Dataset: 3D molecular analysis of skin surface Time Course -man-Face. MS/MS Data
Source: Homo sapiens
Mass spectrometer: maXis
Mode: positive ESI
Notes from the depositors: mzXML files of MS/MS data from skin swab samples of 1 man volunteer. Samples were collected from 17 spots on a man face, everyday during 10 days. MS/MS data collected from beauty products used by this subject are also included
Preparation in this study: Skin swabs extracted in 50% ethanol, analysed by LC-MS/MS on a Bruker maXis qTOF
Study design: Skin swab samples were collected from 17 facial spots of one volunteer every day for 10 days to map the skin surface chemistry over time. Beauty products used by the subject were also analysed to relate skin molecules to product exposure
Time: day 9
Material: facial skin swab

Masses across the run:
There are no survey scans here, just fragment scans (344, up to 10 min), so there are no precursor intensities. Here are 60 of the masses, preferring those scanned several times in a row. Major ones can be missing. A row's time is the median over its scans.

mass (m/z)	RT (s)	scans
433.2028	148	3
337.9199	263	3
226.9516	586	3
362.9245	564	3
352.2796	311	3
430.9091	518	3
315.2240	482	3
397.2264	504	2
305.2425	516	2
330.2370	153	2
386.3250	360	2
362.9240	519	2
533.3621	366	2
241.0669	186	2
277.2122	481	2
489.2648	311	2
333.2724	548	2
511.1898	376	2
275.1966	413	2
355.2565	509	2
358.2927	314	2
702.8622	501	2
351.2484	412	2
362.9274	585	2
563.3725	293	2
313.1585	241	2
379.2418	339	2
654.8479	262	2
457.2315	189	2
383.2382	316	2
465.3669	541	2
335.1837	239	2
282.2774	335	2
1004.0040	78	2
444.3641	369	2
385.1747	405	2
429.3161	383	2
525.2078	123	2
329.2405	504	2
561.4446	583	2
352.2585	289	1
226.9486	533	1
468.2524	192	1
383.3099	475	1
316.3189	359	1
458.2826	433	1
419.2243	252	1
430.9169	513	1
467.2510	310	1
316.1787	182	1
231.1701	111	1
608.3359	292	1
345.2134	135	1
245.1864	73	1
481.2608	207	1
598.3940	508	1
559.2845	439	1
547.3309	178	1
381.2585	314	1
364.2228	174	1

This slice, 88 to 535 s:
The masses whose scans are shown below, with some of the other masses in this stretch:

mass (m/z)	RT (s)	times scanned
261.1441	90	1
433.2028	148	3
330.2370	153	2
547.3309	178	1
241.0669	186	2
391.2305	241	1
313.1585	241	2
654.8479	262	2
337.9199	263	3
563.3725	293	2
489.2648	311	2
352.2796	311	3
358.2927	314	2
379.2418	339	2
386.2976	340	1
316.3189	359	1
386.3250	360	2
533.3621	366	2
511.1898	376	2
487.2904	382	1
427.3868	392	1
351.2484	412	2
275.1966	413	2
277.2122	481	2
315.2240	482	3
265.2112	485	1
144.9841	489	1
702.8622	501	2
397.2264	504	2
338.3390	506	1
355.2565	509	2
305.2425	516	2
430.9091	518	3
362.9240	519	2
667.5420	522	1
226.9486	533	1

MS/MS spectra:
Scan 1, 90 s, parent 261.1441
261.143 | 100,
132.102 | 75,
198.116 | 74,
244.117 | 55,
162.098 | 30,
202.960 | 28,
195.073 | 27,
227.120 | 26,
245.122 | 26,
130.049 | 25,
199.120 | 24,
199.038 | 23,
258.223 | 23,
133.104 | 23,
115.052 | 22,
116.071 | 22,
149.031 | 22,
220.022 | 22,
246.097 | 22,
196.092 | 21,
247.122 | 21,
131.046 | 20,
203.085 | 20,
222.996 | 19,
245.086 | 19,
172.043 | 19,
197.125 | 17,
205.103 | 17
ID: Best ion formula, uncertain: C11H21N2O5+. Some main peaks are unassigned, so the spectrum may be mixed.

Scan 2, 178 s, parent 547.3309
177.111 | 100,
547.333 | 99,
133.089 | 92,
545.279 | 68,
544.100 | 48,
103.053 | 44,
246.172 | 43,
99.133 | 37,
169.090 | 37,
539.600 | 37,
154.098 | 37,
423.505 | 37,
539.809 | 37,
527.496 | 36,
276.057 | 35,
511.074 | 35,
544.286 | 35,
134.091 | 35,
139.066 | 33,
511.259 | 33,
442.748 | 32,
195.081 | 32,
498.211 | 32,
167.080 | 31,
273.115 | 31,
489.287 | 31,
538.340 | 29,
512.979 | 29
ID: Likely dodecaethylene glycol, OCCOCCOCCOCCOCCOCCOCCOCCOCCOCCOCCOCCO (C24H50O13, [M+H]+). Some main peaks are unassigned, so the spectrum may be mixed.

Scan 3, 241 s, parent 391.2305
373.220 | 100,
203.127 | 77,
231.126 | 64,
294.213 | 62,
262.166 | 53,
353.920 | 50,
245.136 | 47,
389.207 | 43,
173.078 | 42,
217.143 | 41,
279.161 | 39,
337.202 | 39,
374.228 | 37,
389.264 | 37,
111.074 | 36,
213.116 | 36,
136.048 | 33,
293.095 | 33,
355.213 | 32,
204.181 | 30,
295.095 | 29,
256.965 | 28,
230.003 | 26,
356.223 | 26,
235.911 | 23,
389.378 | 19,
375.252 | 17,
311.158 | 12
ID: Best ion formula, uncertain: C15H31N6O6+. Estimated probability 0.58.
Structure candidates for C15H30N6O6 [M+H]+, most likely first: OCCN(CCO)c1nc(N(CCO)CCO)nc(N(CCO)CCO)n1, p=0.43; not listed, p=0.57
Peak formulas, by exact mass: m/z 204.181 C8H22N5O+ (C7H9NO5 lost); m/z 245.136 C8H17N6O3+ (C7H14O3 lost); m/z 294.213 C11H28N5O4+ (C4H3NO2 lost); m/z 337.202 C15H25N6O3+ (3 H2O lost); m/z 373.220 C15H29N6O5+ (H2O lost)

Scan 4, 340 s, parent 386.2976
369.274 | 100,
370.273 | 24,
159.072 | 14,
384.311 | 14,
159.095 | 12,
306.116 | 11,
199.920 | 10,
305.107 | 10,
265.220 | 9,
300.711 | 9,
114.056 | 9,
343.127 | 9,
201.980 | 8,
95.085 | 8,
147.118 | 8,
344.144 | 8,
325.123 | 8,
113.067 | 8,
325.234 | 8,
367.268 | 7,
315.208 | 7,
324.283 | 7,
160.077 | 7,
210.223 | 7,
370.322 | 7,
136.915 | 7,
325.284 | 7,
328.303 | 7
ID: Best ion formula, uncertain: C20H40N3O4+. This scan alone may not settle the call. Estimated probability 0.54.
Peak formulas, by exact mass: m/z 95.085 C7H11+; m/z 114.056 C5H8NO2+; m/z 147.118 C11H15+; m/z 210.223 C14H28N+ (C6H12N2O4 lost); m/z 325.284 C19H37N2O2+ (CH3NO2 lost); m/z 369.274 C20H37N2O4+ (NH3 lost); m/z 370.273 C19H36N3O4+ (CH4 lost)

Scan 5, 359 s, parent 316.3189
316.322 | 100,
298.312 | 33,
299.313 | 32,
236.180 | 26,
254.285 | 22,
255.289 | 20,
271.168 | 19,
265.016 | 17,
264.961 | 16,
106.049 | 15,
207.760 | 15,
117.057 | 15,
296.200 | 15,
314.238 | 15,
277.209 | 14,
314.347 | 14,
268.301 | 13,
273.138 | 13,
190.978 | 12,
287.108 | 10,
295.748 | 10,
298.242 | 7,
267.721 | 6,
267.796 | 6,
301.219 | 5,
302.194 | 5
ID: Best ion formula, uncertain: C19H42NO2+. This scan alone may not settle the call.

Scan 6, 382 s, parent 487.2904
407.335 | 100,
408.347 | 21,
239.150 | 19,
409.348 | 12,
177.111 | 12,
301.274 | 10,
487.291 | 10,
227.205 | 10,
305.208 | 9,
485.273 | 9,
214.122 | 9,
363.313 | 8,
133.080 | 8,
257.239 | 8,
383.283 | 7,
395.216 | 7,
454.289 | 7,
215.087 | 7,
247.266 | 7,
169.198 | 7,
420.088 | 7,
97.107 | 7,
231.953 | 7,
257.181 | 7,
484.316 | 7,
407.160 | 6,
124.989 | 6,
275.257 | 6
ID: Tentatively C12-alkyl-5-ethoxy-sulfate, CCCCCCCCCCCCOCCOCCOCCOCCOCCOS(=O)(=O)O or a related isomer (C22H46O9S, [M+H]+). This scan alone may not settle the call. Estimated probability 0.53.
Peak formulas, by exact mass: m/z 177.111 C8H17O4+; m/z 239.150 C10H23O6+; m/z 275.257 C16H35O3+; m/z 301.274 C18H37O3+ (C4H10O6S lost); m/z 363.313 C20H43O5+ (C2H4O4S lost); m/z 407.335 C22H47O6+ (SO3 lost); m/z 487.291 C22H47O9S+ precursor

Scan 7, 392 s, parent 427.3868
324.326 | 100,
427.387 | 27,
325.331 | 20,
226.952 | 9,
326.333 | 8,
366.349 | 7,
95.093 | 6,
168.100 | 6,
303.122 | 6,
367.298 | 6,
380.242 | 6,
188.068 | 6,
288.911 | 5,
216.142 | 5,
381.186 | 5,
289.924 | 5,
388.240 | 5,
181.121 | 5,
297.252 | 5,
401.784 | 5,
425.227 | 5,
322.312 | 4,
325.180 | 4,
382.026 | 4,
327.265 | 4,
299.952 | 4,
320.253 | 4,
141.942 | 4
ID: Best ion formula, uncertain: C25H51N2O3+. This scan alone may not settle the call. Estimated probability 0.73.
Structure candidates for C25H50N2O3 [M+H]+, most likely first: carboxymethyl-dimethyl-[3-(octadecanoylamino)propyl]azanium, CCCCCCCCCCCCCCCCCC(=O)NCCC[N+](C)(C)CC(=O)[O-], p=0.30; CC(C)CCCCCCCCCCCCCCC(=O)NCCC[N+](C)(C)CC(=O)[O-], p=0.08; not listed, p=0.62
Peak formulas, by exact mass: m/z 181.121 C11H17O2+; m/z 297.252 C17H33N2O2+ (C8H18O lost); m/z 322.312 C21H40NO+ (C4H11NO2 lost); m/z 324.326 C21H42NO+ (C4H9NO2 lost); m/z 327.265 C18H35N2O3+ (C7H16 lost); m/z 427.387 C25H51N2O3+ precursor

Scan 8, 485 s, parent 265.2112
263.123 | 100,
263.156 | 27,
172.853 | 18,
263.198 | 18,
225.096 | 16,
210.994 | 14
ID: Best ion formula, uncertain: C15H30NaO2+. Another ion of the same compound would help confirm this. Some main peaks are unassigned, so the spectrum may be mixed.

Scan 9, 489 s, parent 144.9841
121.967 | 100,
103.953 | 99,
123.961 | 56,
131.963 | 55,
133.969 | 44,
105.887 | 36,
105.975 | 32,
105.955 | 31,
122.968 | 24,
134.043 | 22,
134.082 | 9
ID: Reads as inorganic or metal-containing ion. Estimated probability 0.80.

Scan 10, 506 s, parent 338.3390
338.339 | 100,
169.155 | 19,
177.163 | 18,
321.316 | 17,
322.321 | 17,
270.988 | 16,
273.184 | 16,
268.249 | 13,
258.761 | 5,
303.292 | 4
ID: Best ion formula, uncertain: C22H44NO+. This scan alone may not settle the call.

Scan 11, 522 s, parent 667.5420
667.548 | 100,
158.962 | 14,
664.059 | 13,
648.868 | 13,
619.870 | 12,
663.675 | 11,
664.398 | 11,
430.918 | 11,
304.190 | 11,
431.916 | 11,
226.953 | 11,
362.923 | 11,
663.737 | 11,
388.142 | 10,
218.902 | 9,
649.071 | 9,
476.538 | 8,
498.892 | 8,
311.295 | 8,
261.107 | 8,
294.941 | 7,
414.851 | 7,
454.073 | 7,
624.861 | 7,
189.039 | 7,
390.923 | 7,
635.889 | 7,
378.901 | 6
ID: Reads as inorganic or metal-containing ion. Estimated probability 0.65.

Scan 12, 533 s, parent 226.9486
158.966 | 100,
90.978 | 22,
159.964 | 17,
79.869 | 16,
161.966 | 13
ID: Reads as salt cluster ion. Estimated probability 0.65.

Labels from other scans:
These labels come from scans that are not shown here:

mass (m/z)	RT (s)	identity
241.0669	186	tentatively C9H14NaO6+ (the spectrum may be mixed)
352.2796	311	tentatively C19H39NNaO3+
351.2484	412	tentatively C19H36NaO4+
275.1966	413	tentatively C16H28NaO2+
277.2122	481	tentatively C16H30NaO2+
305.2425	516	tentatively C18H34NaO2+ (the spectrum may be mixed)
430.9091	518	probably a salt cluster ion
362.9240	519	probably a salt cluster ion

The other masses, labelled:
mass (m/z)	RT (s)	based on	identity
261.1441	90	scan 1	tentatively C11H21N2O5+ (the spectrum may be mixed)
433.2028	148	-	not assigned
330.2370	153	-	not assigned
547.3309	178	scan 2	likely dodecaethylene glycol, C24H50O13 [M+H]+ (the spectrum may be mixed), usually a lab contaminant
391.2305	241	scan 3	tentatively C15H31N6O6+
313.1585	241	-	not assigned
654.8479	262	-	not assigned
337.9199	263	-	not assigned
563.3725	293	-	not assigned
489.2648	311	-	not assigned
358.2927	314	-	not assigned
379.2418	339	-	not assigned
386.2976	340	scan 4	tentatively C20H40N3O4+
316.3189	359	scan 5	tentatively C19H42NO2+
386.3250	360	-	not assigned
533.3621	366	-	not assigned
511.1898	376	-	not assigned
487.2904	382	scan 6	tentatively C12-alkyl-5-ethoxy-sulfate or an isomer, C22H46O9S [M+H]+, usually a lab contaminant
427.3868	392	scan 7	tentatively C25H51N2O3+
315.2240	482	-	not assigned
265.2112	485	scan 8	tentatively C15H30NaO2+ (the spectrum may be mixed)
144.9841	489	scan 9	probably an inorganic or metal-containing ion
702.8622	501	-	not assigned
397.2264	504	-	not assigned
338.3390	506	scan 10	tentatively C22H44NO+
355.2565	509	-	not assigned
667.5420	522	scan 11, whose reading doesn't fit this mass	not assigned
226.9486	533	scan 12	probably a salt cluster ion